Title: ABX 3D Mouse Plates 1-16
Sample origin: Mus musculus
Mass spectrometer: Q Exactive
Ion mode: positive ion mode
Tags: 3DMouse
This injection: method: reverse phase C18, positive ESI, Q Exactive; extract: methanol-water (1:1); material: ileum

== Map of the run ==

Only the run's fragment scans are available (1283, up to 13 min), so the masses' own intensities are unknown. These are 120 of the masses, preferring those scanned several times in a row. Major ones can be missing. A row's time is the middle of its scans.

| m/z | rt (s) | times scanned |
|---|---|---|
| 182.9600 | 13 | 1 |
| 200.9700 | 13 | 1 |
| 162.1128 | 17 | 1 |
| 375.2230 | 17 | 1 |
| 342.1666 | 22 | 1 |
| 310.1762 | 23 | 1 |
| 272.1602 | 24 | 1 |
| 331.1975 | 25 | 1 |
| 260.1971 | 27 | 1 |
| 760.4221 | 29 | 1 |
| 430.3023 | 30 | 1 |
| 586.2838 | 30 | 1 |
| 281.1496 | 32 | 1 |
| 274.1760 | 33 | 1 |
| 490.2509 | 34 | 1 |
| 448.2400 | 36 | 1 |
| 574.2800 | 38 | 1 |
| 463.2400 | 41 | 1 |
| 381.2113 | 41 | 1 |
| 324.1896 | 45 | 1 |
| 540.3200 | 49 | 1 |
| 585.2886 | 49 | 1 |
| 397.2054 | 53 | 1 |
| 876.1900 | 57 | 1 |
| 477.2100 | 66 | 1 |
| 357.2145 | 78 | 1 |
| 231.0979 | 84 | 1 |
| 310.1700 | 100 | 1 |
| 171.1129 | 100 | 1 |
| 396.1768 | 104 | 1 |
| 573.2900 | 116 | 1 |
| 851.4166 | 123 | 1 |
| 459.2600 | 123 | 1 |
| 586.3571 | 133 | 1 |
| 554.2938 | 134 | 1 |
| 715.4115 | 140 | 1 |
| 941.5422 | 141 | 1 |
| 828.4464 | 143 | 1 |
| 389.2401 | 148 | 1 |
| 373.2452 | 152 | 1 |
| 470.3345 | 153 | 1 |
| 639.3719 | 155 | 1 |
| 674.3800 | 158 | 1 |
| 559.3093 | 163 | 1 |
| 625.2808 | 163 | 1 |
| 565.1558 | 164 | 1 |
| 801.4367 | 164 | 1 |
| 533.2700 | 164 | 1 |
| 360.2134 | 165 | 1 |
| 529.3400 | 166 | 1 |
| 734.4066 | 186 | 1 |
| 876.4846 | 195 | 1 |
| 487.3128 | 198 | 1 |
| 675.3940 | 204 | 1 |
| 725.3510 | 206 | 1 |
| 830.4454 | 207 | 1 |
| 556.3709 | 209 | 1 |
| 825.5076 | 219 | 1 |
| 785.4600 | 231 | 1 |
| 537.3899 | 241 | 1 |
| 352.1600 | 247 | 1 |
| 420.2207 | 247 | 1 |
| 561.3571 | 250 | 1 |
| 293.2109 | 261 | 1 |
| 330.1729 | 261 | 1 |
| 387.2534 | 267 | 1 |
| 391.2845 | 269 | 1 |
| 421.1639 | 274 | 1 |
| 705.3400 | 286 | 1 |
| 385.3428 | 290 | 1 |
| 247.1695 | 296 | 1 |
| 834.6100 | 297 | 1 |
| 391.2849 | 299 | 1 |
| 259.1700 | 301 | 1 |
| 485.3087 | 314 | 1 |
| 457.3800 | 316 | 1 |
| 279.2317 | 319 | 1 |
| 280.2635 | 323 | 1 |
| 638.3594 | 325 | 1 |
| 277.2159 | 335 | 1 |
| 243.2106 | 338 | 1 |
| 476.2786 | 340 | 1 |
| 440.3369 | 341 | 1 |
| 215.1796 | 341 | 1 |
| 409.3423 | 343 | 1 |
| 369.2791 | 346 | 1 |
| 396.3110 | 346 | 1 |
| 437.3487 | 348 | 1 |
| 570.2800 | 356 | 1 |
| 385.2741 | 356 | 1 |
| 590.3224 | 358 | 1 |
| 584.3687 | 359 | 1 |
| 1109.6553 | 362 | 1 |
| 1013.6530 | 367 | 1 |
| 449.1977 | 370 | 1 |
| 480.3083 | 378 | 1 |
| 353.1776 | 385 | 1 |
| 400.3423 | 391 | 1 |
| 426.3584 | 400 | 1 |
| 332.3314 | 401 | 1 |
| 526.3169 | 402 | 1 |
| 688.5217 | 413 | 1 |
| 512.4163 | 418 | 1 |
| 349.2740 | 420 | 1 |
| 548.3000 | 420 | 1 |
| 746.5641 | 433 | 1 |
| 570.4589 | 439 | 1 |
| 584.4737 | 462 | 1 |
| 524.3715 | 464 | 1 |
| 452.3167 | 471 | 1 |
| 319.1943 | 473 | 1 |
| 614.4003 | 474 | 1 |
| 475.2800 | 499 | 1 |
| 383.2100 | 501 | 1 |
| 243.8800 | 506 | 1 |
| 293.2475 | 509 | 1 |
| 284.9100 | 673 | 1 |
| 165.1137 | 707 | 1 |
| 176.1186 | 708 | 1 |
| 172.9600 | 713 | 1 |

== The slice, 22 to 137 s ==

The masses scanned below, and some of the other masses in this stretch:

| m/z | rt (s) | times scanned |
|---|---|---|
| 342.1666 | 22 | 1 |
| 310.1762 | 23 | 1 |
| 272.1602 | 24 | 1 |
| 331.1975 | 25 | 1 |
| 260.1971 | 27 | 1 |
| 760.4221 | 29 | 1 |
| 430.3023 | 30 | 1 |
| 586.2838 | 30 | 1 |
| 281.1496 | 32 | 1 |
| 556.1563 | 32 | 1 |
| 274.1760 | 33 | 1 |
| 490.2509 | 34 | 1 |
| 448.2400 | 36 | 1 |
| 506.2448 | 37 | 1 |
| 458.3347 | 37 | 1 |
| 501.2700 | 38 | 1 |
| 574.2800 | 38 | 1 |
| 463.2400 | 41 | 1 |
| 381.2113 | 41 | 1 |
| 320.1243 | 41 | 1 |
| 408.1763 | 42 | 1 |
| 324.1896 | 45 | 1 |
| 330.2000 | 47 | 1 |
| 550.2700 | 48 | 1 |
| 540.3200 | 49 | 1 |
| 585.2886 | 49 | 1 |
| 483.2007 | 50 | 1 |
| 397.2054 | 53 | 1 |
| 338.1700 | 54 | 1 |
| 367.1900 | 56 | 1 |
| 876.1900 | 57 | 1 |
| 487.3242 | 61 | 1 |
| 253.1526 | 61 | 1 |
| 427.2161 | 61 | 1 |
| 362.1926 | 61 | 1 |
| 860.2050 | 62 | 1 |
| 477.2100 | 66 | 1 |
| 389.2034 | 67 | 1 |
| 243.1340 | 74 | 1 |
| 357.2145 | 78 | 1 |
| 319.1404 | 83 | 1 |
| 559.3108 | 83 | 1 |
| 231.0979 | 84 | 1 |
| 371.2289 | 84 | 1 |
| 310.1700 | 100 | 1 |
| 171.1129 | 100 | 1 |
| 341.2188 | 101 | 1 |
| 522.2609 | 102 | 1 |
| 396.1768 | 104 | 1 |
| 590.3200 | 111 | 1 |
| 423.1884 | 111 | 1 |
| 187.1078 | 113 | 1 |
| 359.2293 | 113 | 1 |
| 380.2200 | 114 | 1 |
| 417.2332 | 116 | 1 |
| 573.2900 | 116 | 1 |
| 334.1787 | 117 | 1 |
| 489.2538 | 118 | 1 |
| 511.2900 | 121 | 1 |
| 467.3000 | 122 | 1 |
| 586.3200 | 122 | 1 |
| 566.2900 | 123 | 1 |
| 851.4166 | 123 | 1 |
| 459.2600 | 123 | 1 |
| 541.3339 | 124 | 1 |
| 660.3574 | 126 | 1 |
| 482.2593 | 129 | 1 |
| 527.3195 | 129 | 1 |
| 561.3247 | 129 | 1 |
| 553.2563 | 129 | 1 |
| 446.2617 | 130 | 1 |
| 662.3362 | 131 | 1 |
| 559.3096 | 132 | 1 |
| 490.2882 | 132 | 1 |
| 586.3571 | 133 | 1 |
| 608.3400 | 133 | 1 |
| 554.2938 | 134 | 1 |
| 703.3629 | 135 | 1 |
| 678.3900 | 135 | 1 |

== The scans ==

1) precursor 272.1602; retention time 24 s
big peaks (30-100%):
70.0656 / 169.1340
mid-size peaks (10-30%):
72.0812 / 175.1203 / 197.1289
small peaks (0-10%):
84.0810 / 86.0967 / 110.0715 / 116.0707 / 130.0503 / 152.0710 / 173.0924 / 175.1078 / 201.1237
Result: Level 3: related to the [M+H]+ ion of H-Pro-Val-OH, CC(C)C(NC(=O)C1CCCN1)C(=O)O, with +C2H3NO (+57.0215 Da). 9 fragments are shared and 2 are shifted. Ion C12H22N3O4+, neutral C12H21N3O4. The scaffold is a hypothesis.
Peak assignments: 70.0656 = C4H8N+; 72.0812 = C4H10N+; 84.0810 = C5H10N+; 86.0967 = C5H12N+; 110.0715 = C5H8N3+; 116.0707 = C5H10NO2+; 169.1340 = C9H17N2O+; 173.0924 = C7H13N2O3+; 175.1078 = C7H15N2O3+

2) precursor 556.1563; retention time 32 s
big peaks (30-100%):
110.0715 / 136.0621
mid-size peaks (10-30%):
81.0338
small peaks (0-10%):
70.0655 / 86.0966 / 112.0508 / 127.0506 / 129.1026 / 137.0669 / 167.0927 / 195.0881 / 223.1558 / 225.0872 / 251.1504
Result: The ion is C20H27N7O10P+. Estimated probability 0.97.
Peak assignments: 81.0338 = C5H5O+; 110.0715 = C5H8N3+; 136.0621 = C5H6N5+; 195.0881 = C8H11N4O2+

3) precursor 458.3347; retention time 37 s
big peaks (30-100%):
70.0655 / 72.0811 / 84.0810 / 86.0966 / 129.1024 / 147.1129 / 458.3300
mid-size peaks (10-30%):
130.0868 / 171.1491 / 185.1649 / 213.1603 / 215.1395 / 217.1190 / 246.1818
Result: Level 3: related to the [M+H]+ ion of leucylvalyllysine, CC(C)CC(N)C(=O)NC(C(=O)NC(CCCCN)C(=O)O)C(C)C, with +C5H9NO (+99.0684 Da). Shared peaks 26, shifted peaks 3. Ion C22H44N5O5+, neutral C22H43N5O5. The link is tentative.
Peak assignments: 70.0655 = C4H8N+; 72.0811 = C4H10N+; 84.0810 = C5H10N+; 86.0966 = C5H12N+; 130.0868 = C6H12NO2+; 147.1129 = C6H15N2O2+; 171.1491 = C9H19N2O+; 185.1649 = C10H21N2O+; 213.1603 = C11H21N2O2+; 215.1395 = C10H19N2O3+; 217.1190 = C9H17N2O4+; 246.1818 = C11H24N3O3+; 458.3300 = precursor

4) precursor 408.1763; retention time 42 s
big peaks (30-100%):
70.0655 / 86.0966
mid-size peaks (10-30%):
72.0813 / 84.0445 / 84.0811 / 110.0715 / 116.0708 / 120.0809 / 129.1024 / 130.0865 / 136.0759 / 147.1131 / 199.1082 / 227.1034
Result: Likely formula C19H25N3O7 ([M+H]+, ion C19H26N3O7+). Estimated probability 0.98.
Peak assignments: 70.0655 = C4H8N+; 72.0813 = C4H10N+; 84.0445 = C4H6NO+; 84.0811 = C5H10N+; 86.0966 = C5H12N+; 110.0715 = C5H8N3+; 116.0708 = C5H10NO2+; 120.0809 = C8H10N+; 130.0865 = C6H12NO2+; 136.0759 = C8H10NO+; 147.1131 = C6H15N2O2+; 199.1082 = C9H15N2O3+; 227.1034 = C10H15N2O4+
Candidates for C19H25N3O7 [M+H]+, with the chance of each: Glu-Tyr-Pro, NC(CCC(=O)O)C(=O)NC(Cc1ccc(O)cc1)C(=O)N1CCCC1C(=O)O, p=0.13; Pro-Glu-Tyr, O=C(O)CCC(NC(=O)C1CCCN1)C(=O)NC(Cc1ccc(O)cc1)C(=O)O, p=0.04; other, p=0.83

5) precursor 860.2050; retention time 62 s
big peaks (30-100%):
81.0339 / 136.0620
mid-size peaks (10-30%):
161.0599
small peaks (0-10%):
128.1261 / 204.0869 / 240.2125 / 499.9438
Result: [M+H]+ of C30H39N9O17P2; a weak lead is Cc1cn(C2CC(O)C(COP(=O)(O)OC3CC(n4cc(C)c(=O)[nH]c4=O)OC3COP(=O)(O)OC3CC(n4cnc5c(N)ncnc54)OC3CO)O2)c(=O)[nH]c1=O or something close to it. Estimated probability 0.51. Likely class: Pyrimidine nucleotides.
Peak assignments: 81.0339 = C5H5O+; 136.0620 = C5H6N5+
Candidates for C30H39N9O17P2 [M+H]+, with the chance of each: Cc1cn(C2CC(O)C(COP(=O)(O)OC3CC(n4cc(C)c(=O)[nH]c4=O)OC3COP(=O)(O)OC3CC(n4cnc5c(N)ncnc54)OC3CO)O2)c(=O)[nH]c1=O, p=0.23; Cc1cn(C2CC(OP(=O)(O)OCC3OC(n4cc(C)c(=O)[nH]c4=O)CC3OP(=O)(O)OCC3OC(n4cnc5c(N)ncnc54)CC3O)C(CO)O2)c(=O)[nH]c1=O, p=0.18; Cc1cn(C2CC(O)C(COP(=O)(O)OC3CC(n4cnc5c(N)ncnc54)OC3COP(=O)(O)OC3CC(n4cc(C)c(=O)[nH]c4=O)OC3CO)O2)c(=O)[nH]c1=O, p=0.16; other, p=0.43

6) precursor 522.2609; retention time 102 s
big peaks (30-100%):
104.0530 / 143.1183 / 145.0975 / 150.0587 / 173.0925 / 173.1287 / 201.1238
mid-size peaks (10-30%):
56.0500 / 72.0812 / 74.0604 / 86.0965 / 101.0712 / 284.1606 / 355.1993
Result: Likely formula C21H39N5O8S ([M+H]+, ion C21H40N5O8S+). Estimated probability 0.97. Likely class: Carboxylic acids and derivatives.
Peak assignments: 56.0500 = C3H6N+; 72.0812 = C4H10N+; 74.0604 = C3H8NO+; 86.0965 = C5H12N+; 101.0712 = C4H9N2O+; 104.0530 = C4H10NS+; 143.1183 = C7H15N2O+; 145.0975 = C6H13N2O2+; 150.0587 = C5H12NO2S+; 173.0925 = C7H13N2O3+; 173.1287 = C8H17N2O2+; 201.1238 = C9H17N2O3+; 284.1606 = C13H22N3O4+; 355.1993 = C16H27N4O5+

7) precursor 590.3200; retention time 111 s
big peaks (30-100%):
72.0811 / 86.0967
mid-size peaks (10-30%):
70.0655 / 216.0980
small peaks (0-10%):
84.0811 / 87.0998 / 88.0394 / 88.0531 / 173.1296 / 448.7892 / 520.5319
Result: Best ion formula, uncertain: C29H44N5O8+. This ion alone may not settle the call. Estimated probability 0.54.
Peak assignments: 70.0655 = C4H8N+; 72.0811 = C4H10N+; 84.0811 = C5H10N+; 86.0967 = C5H12N+; 88.0394 = C3H6NO2+; 173.1296 = C8H17N2O2+; 216.0980 = C8H14N3O4+

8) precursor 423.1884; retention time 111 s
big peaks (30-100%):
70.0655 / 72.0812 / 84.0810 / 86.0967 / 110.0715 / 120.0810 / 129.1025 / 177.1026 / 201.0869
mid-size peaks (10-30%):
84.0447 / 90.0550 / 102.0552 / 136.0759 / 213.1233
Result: Likely formula C19H26N4O7 ([M+H]+, ion C19H27N4O7+). Estimated probability 0.91.
Peak assignments: 70.0655 = C4H8N+; 72.0812 = C4H10N+; 84.0447 = C4H6NO+; 84.0810 = C5H10N+; 86.0967 = C5H12N+; 90.0550 = C3H8NO2+; 102.0552 = C4H8NO2+; 110.0715 = C5H8N3+; 120.0810 = C8H10N+; 136.0759 = C8H10NO+; 177.1026 = C10H13N2O+; 201.0869 = C8H13N2O4+; 213.1233 = C10H17N2O3+
Candidates for C19H26N4O7 [M+H]+, with the chance of each: CC(NC(=O)C(CCC(=O)O)NC(=O)C(Cc1ccccc1)NC(=O)CN)C(=O)O (in silico), p=0.08; CC(NC(=O)C(Cc1ccccc1)NC(=O)CN)C(=O)NC(CCC(=O)O)C(=O)O (in silico), p=0.04; other, p=0.88

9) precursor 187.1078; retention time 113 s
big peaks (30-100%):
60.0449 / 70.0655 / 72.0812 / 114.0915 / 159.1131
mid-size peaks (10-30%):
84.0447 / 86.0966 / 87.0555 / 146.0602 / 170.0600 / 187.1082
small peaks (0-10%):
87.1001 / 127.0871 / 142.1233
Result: The ion is C8H15N2O3+. Estimated probability 0.98.
Peak assignments: 60.0449 = C2H6NO+; 70.0655 = C4H8N+; 72.0812 = C4H10N+; 84.0447 = C4H6NO+; 86.0966 = C5H12N+; 87.0555 = C3H7N2O+; 114.0915 = C6H12NO+; 127.0871 = C6H11N2O+; 159.1131 = C7H15N2O2+; 187.1082 = precursor
Candidates for C8H14N2O3 [M+H]+, with the chance of each: 3-(hydroxymethyl)-6-propan-2-ylpiperazine-2,5-dione, CC(C)C1NC(=O)C(CO)NC1=O, p=0.26; other, p=0.74

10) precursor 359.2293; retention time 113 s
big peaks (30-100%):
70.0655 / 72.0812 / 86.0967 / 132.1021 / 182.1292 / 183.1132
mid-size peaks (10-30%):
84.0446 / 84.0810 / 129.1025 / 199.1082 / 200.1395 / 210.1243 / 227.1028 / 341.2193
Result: Likely formula C16H30N4O5 ([M+H]+, ion C16H31N4O5+). Estimated probability 0.91. Likely class: Polypeptides.
Peak assignments: 70.0655 = C4H8N+; 72.0812 = C4H10N+; 84.0446 = C4H6NO+; 84.0810 = C5H10N+; 86.0967 = C5H12N+; 132.1021 = C6H14NO2+; 182.1292 = C9H16N3O+; 183.1132 = C9H15N2O2+; 199.1082 = C9H15N2O3+; 200.1395 = C9H18N3O2+; 210.1243 = C10H16N3O2+; 227.1028 = C10H15N2O4+; 341.2193 = C16H29N4O4+

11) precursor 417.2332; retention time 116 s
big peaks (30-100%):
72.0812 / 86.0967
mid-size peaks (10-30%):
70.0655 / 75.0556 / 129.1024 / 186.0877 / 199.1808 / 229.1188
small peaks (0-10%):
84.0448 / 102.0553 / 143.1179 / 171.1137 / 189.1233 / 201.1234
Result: Likely formula C18H32N4O7 ([M+H]+, ion C18H33N4O7+). Estimated probability 0.96. Likely class: Polypeptides.
Peak assignments: 70.0655 = C4H8N+; 72.0812 = C4H10N+; 75.0556 = C2H7N2O+; 84.0448 = C4H6NO+; 86.0967 = C5H12N+; 102.0553 = C4H8NO2+; 143.1179 = C7H15N2O+; 171.1137 = C8H15N2O2+; 186.0877 = C7H12N3O3+; 189.1233 = C8H17N2O3+; 199.1808 = C11H23N2O+; 201.1234 = C9H17N2O3+; 229.1188 = C10H17N2O4+

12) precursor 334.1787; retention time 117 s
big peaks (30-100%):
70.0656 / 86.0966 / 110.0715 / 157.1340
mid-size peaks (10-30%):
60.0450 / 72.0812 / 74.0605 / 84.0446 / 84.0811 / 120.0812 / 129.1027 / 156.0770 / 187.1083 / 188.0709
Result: Likely formula C14H27N3O4S ([M+H]+, ion C14H28N3O4S+). Estimated probability 0.97.
Peak assignments: 60.0450 = C2H6NO+; 70.0656 = C4H8N+; 72.0812 = C4H10N+; 74.0605 = C3H8NO+; 84.0446 = C4H6NO+; 84.0811 = C5H10N+; 86.0966 = C5H12N+; 110.0715 = C5H8N3+; 120.0812 = C8H10N+; 156.0770 = C6H10N3O2+; 157.1340 = C8H17N2O+; 187.1083 = C8H15N2O3+

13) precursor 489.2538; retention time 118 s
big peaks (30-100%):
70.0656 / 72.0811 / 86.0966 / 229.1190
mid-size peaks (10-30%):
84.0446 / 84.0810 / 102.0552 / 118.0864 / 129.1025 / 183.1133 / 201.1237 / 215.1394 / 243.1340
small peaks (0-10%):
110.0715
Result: The ion is C21H37N4O9+. Estimated probability 0.91. Likely class: Polypeptides.
Peak assignments: 70.0656 = C4H8N+; 72.0811 = C4H10N+; 84.0446 = C4H6NO+; 84.0810 = C5H10N+; 86.0966 = C5H12N+; 102.0552 = C4H8NO2+; 110.0715 = C5H8N3+; 118.0864 = C5H12NO2+; 183.1133 = C9H15N2O2+; 201.1237 = C9H17N2O3+; 215.1394 = C10H19N2O3+; 229.1190 = C10H17N2O4+; 243.1340 = C11H19N2O4+

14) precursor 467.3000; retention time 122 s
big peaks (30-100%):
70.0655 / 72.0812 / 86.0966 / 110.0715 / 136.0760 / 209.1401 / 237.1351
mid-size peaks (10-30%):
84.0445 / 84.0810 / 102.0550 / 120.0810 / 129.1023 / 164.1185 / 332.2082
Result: Likely formula C22H38N6O5 ([M+H]+, ion C22H39N6O5+). Estimated probability 0.92. Likely class: Polypeptides.
Peak assignments: 70.0655 = C4H8N+; 72.0812 = C4H10N+; 84.0445 = C4H6NO+; 84.0810 = C5H10N+; 86.0966 = C5H12N+; 102.0550 = C4H8NO2+; 110.0715 = C5H8N3+; 120.0810 = C8H10N+; 136.0760 = C8H10NO+; 164.1185 = C9H14N3+; 209.1401 = C10H17N4O+; 237.1351 = C11H17N4O2+; 332.2082 = C17H26N5O2+

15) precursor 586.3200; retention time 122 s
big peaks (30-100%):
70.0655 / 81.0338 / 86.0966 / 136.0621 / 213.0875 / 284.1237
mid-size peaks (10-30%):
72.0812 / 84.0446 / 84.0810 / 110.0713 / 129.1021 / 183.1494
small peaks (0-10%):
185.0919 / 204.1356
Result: Likely formula C25H43N7O9 ([M+H]+, ion C25H44N7O9+). Estimated probability 0.94. Likely class: Polypeptides.
Peak assignments: 70.0655 = C4H8N+; 72.0812 = C4H10N+; 81.0338 = C5H5O+; 84.0446 = C4H6NO+; 84.0810 = C5H10N+; 86.0966 = C5H12N+; 110.0713 = C5H8N3+; 136.0621 = C5H6N5+; 183.1494 = C10H19N2O+; 185.0919 = C8H13N2O3+; 213.0875 = C9H13N2O4+; 284.1237 = C12H18N3O5+
Candidates for C25H43N7O9 [M+H]+, with the chance of each: CC(NC(=O)C(CC(=O)O)NC(=O)C1CCCN1)C(=O)NC(C(=O)NC(CCCCN)C(=O)NCC(=O)O)C(C)C (in silico), p=0.11; other, p=0.89

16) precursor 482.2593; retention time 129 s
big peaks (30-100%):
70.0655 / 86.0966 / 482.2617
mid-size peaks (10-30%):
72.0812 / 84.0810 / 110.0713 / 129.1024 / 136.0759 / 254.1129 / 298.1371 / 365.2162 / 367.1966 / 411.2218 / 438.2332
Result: Likely formula C20H37N5O7 ([M+Na]+, ion C20H37N5NaO7+). This ion alone may not settle the call. Estimated probability 0.76.
Peak assignments: 70.0655 = C4H8N+; 72.0812 = C4H10N+; 84.0810 = C5H10N+; 86.0966 = C5H12N+; 110.0713 = C5H8N3+; 136.0759 = C8H10NO+; 365.2162 = C16H30N4NaO4+; 411.2218 = C17H32N4NaO6+; 438.2332 = C18H33N5NaO6+; 482.2617 = precursor

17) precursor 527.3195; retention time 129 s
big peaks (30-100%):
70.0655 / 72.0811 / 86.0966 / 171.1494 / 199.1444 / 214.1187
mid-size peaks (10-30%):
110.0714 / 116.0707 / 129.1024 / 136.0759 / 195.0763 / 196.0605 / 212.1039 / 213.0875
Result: Likely formula C24H42N6O7 ([M+H]+, ion C24H43N6O7+). Estimated probability 0.88.
Peak assignments: 70.0655 = C4H8N+; 72.0811 = C4H10N+; 86.0966 = C5H12N+; 110.0714 = C5H8N3+; 116.0707 = C5H10NO2+; 136.0759 = C8H10NO+; 171.1494 = C9H19N2O+; 195.0763 = C9H11N2O3+; 196.0605 = C9H10NO4+; 199.1444 = C10H19N2O2+; 212.1039 = C9H14N3O3+; 213.0875 = C9H13N2O4+; 214.1187 = C9H16N3O3+
Candidates for C24H42N6O7 [M+H]+, with the chance of each: CC(C)C(N)C(=O)NC(C(=O)NC(C(=O)NC(CC(N)=O)C(=O)N1CCCC1C(=O)O)C(C)C)C(C)C (in silico), p=0.15; other, p=0.85

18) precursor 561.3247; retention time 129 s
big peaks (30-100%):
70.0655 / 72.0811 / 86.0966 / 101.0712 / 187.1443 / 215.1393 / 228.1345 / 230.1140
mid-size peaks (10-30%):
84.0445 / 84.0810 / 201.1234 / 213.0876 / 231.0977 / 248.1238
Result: Likely formula C24H44N6O9 ([M+H]+, ion C24H45N6O9+). Estimated probability 0.72.
Peak assignments: 70.0655 = C4H8N+; 72.0811 = C4H10N+; 84.0445 = C4H6NO+; 84.0810 = C5H10N+; 86.0966 = C5H12N+; 101.0712 = C4H9N2O+; 187.1443 = C9H19N2O2+; 201.1234 = C9H17N2O3+; 213.0876 = C9H13N2O4+; 215.1393 = C10H19N2O3+; 228.1345 = C10H18N3O3+; 230.1140 = C9H16N3O4+; 231.0977 = C9H15N2O5+; 248.1238 = C9H18N3O5+

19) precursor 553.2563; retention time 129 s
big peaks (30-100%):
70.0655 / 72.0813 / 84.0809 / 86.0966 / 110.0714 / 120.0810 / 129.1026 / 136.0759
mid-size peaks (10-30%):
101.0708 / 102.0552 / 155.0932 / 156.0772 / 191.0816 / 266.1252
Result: Likely formula C23H38N8O7S ([M+H-H2O]+, ion C23H37N8O6S+). A better scan would help confirm this. Estimated probability 0.74.
Peak assignments: 70.0655 = C4H8N+; 72.0813 = C4H10N+; 84.0809 = C5H10N+; 86.0966 = C5H12N+; 101.0708 = C4H9N2O+; 102.0552 = C4H8NO2+; 110.0714 = C5H8N3+; 120.0810 = C8H10N+; 136.0759 = C8H10NO+; 155.0932 = C6H11N4O+; 156.0772 = C6H10N3O2+; 266.1252 = C11H16N5O3+
Candidates for C23H38N8O7S [M+H-H2O]+, with the chance of each: CSCCC(NC(=O)C(Cc1cnc[nH]1)NC(=O)C(CCC(N)=O)NC(=O)CNC(=O)C(N)C(C)C)C(=O)O (in silico), p=0.06; CSCCC(NC(=O)C(NC(=O)CNC(=O)C(CCC(N)=O)NC(=O)C(N)Cc1cnc[nH]1)C(C)C)C(=O)O, p=0.05; other, p=0.89

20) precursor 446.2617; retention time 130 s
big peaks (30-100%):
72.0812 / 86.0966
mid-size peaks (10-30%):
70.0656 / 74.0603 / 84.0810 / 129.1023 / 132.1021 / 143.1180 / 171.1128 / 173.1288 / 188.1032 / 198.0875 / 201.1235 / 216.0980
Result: Best ion formula, uncertain: C19H36N5O7+. Estimated probability 0.84.
Peak assignments: 70.0656 = C4H8N+; 72.0812 = C4H10N+; 74.0603 = C3H8NO+; 84.0810 = C5H10N+; 86.0966 = C5H12N+; 132.1021 = C6H14NO2+; 143.1180 = C7H15N2O+; 171.1128 = C8H15N2O2+; 173.1288 = C8H17N2O2+; 188.1032 = C7H14N3O3+; 198.0875 = C8H12N3O3+; 201.1235 = C9H17N2O3+; 216.0980 = C8H14N3O4+

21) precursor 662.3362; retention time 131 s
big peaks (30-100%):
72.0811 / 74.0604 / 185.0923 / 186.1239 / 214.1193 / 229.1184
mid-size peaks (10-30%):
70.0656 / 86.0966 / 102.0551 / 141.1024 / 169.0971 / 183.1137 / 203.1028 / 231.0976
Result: Likely formula C27H47N7O12 ([M+H]+, ion C27H48N7O12+). Estimated probability 0.90.
Peak assignments: 70.0656 = C4H8N+; 72.0811 = C4H10N+; 74.0604 = C3H8NO+; 86.0966 = C5H12N+; 102.0551 = C4H8NO2+; 141.1024 = C7H13N2O+; 169.0971 = C8H13N2O2+; 183.1137 = C9H15N2O2+; 185.0923 = C8H13N2O3+; 186.1239 = C8H16N3O2+; 203.1028 = C8H15N2O4+; 214.1193 = C9H16N3O3+; 229.1184 = C10H17N2O4+; 231.0976 = C9H15N2O5+
Candidates for C27H47N7O12 [M+H]+, with the chance of each: CC(C)C(NC(=O)C(CCC(=O)O)NC(=O)C(NC(=O)C(NC(=O)C(NC(=O)C(N)CC(N)=O)C(C)C)C(C)O)C(C)O)C(=O)O (in silico), p=0.20; other, p=0.80

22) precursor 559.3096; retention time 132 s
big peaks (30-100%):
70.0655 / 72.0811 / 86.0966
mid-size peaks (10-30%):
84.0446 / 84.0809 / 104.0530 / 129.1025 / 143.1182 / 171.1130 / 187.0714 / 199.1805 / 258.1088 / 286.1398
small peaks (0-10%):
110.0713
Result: Likely formula C24H42N6O9 ([M+H]+, ion C24H43N6O9+). A better scan would help confirm this. Estimated probability 0.83.
Peak assignments: 70.0655 = C4H8N+; 72.0811 = C4H10N+; 84.0446 = C4H6NO+; 84.0809 = C5H10N+; 86.0966 = C5H12N+; 110.0713 = C5H8N3+; 143.1182 = C7H15N2O+; 171.1130 = C8H15N2O2+; 187.0714 = C7H11N2O4+; 199.1805 = C11H23N2O+; 258.1088 = C10H16N3O5+; 286.1398 = C12H20N3O5+

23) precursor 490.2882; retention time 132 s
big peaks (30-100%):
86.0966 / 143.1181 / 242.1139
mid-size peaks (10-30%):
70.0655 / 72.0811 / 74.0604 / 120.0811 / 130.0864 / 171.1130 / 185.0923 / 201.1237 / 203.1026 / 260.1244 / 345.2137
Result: Likely formula C21H39N5O8 ([M+H]+, ion C21H40N5O8+). Estimated probability 0.89.
Peak assignments: 70.0655 = C4H8N+; 72.0811 = C4H10N+; 74.0604 = C3H8NO+; 86.0966 = C5H12N+; 120.0811 = C8H10N+; 130.0864 = C6H12NO2+; 143.1181 = C7H15N2O+; 171.1130 = C8H15N2O2+; 185.0923 = C8H13N2O3+; 201.1237 = C9H17N2O3+; 203.1026 = C8H15N2O4+; 242.1139 = C10H16N3O4+; 260.1244 = C10H18N3O5+; 345.2137 = C15H29N4O5+

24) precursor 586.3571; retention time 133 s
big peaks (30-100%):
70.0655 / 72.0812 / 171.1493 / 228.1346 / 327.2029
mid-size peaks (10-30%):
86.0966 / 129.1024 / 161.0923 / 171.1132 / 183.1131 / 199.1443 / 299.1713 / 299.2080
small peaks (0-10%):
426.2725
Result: Likely formula C26H47N7O8 ([M+H]+, ion C26H48N7O8+). Estimated probability 0.71.
Peak assignments: 70.0655 = C4H8N+; 72.0812 = C4H10N+; 86.0966 = C5H12N+; 161.0923 = C6H13N2O3+; 171.1132 = C8H15N2O2+; 171.1493 = C9H19N2O+; 183.1131 = C9H15N2O2+; 199.1443 = C10H19N2O2+; 228.1346 = C10H18N3O3+; 299.2080 = C14H27N4O3+; 426.2725 = C20H36N5O5+

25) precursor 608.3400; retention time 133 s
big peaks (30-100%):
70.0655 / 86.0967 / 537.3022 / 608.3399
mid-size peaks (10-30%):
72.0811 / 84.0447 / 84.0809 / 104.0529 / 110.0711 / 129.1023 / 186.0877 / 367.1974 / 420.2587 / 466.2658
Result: Comes out with scan 24, and the two masses fit one molecule, C26H47N7O8, as [M+H]+ there and [M+Na]+ here. So this ion is probably C26H47N7NaO8+.
Peak assignments: 70.0655 = C4H8N+; 72.0811 = C4H10N+; 84.0447 = C4H6NO+; 84.0809 = C5H10N+; 86.0967 = C5H12N+; 110.0711 = C5H8N3+; 186.0877 = C7H12N3O3+; 608.3399 = precursor

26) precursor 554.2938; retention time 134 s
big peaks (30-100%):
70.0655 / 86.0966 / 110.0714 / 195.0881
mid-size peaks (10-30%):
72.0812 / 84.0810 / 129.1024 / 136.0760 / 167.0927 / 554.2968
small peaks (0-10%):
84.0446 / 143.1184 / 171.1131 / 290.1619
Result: Best ion formula, uncertain: C22H41N7NaO8+. This ion alone may not settle the call. Estimated probability 0.69.
Peak assignments: 70.0655 = C4H8N+; 72.0812 = C4H10N+; 84.0446 = C4H6NO+; 84.0810 = C5H10N+; 86.0966 = C5H12N+; 110.0714 = C5H8N3+; 136.0760 = C8H10NO+; 143.1184 = C7H15N2O+; 167.0927 = C7H11N4O+; 171.1131 = C8H15N2O2+; 195.0881 = C8H11N4O2+; 554.2968 = precursor

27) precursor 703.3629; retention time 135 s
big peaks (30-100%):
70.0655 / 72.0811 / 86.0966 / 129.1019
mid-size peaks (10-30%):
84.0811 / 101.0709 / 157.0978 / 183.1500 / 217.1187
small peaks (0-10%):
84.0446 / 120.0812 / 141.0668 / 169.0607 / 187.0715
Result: Best ion formula, uncertain: C29H51N8O12+. This ion alone may not settle the call. Estimated probability 0.86.
Peak assignments: 70.0655 = C4H8N+; 72.0811 = C4H10N+; 84.0446 = C4H6NO+; 84.0811 = C5H10N+; 86.0966 = C5H12N+; 101.0709 = C4H9N2O+; 120.0812 = C8H10N+; 141.0668 = C6H9N2O2+; 157.0978 = C7H13N2O2+; 169.0607 = C7H9N2O3+; 183.1500 = C10H19N2O+; 187.0715 = C7H11N2O4+; 217.1187 = C9H17N2O4+

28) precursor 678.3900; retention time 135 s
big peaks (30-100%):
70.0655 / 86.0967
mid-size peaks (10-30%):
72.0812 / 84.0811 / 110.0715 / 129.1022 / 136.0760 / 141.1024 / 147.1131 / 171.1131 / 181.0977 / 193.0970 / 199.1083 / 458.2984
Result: By mass alone: 171.1131 C8H15N2O2+, 147.1131 C6H15N2O2+, 141.1024 C7H13N2O+, 136.0760 C8H10NO+, 110.0715 C5H8N3+, 86.0967 C5H12N+, 84.0811 C5H10N+, 72.0812 C4H10N+, 70.0655 C4H8N+. Commonly read as 136.0760 (tyrosine immonium), 110.0715 (histidine immonium), 86.0967 (leucine or isoleucine immonium), though other structures fit. No confident formula. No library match.

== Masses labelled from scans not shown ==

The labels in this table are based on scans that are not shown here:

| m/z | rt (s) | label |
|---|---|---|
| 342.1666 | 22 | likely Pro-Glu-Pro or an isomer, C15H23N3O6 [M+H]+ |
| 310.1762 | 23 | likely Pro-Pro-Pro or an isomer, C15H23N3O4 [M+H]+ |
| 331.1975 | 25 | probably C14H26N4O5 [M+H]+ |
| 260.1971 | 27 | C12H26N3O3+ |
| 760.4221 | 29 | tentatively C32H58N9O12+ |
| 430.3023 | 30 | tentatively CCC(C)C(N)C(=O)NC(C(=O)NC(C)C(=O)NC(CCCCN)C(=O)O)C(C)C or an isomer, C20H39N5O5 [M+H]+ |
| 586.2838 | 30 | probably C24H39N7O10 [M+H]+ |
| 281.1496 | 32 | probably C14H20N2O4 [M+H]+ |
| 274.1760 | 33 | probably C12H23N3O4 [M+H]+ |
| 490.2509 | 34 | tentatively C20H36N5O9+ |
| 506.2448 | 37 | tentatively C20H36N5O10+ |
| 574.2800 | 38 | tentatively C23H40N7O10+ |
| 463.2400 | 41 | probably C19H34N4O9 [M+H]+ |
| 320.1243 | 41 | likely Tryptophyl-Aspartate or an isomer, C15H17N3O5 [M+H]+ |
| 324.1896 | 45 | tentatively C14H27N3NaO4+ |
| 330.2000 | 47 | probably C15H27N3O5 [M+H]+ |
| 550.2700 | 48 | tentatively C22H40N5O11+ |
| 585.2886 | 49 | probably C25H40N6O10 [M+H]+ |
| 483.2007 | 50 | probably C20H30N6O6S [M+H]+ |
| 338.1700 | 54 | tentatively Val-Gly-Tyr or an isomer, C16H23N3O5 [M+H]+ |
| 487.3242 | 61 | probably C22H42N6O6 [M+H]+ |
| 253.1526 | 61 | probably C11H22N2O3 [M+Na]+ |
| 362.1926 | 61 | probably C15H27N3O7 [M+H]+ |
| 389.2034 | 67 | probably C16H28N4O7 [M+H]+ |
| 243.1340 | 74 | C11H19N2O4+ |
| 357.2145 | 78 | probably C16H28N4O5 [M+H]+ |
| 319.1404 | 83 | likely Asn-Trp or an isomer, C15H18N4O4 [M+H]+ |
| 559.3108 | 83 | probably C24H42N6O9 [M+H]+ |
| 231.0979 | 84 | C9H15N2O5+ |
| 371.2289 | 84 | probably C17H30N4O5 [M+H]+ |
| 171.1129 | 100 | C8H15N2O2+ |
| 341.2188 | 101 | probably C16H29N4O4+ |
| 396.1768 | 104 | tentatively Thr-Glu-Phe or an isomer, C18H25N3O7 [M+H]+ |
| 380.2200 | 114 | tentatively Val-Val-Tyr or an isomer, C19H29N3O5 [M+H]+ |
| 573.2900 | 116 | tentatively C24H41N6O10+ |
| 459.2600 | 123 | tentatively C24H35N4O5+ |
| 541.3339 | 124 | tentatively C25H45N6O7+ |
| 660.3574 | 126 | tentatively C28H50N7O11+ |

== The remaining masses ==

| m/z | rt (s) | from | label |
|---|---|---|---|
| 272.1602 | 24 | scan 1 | probably C12H21N3O4 [M+H]+ |
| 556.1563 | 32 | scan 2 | C20H27N7O10P+ |
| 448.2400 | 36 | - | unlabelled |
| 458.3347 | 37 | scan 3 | probably C22H43N5O5 [M+H]+ |
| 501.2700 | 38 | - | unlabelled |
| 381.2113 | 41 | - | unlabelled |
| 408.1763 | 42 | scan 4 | probably C19H25N3O7 [M+H]+ |
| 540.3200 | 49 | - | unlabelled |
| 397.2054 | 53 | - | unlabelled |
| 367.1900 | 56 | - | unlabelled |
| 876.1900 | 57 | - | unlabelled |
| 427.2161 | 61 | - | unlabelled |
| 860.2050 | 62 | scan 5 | tentatively Cc1cn(C2CC(O)C(COP(=O)(O)OC3CC(n4cc(C)c(=O)[nH]c4=O)OC3COP(=O)(O)OC3CC(n4cnc5c(N)ncnc54)OC3CO)O2)c(=O)[nH]c1=O or an isomer, C30H39N9O17P2 [M+H]+ |
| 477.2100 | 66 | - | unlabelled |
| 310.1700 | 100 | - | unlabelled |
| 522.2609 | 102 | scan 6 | probably C21H39N5O8S [M+H]+ |
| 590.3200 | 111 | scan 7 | tentatively C29H44N5O8+ |
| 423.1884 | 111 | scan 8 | probably C19H26N4O7 [M+H]+ |
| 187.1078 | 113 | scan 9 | C8H15N2O3+ |
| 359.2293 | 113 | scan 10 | probably C16H30N4O5 [M+H]+ |
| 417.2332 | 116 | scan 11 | probably C18H32N4O7 [M+H]+ |
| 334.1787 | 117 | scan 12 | probably C14H27N3O4S [M+H]+ |
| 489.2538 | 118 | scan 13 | C21H37N4O9+ |
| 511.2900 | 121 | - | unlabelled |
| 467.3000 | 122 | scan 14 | probably C22H38N6O5 [M+H]+ |
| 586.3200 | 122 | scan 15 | probably C25H43N7O9 [M+H]+ |
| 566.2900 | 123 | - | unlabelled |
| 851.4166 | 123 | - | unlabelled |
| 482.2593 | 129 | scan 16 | probably C20H37N5O7 [M+Na]+ |
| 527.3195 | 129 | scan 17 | probably C24H42N6O7 [M+H]+ |
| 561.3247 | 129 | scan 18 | probably C24H44N6O9 [M+H]+ |
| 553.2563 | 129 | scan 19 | probably C23H38N8O7S [M+H-H2O]+ |
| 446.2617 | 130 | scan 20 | tentatively C19H36N5O7+ |
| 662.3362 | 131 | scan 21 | probably C27H47N7O12 [M+H]+ |
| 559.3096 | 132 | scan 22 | probably C24H42N6O9 [M+H]+ |
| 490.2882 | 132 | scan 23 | probably C21H39N5O8 [M+H]+ |
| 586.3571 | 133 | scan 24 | probably C26H47N7O8 [M+H]+ |
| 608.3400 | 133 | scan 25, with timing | probably [M+Na]+ of the molecule that gives 586.3571 (C26H47N7O8) |
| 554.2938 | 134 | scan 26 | tentatively C22H41N7NaO8+ |
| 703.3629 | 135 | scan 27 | tentatively C29H51N8O12+ |
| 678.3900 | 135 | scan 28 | unlabelled |

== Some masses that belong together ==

- At 133 s, 2 masses probably come from one molecule, C26H47N7O8: 586.3571 [M+H]+ and 608.3400 [M+Na]+.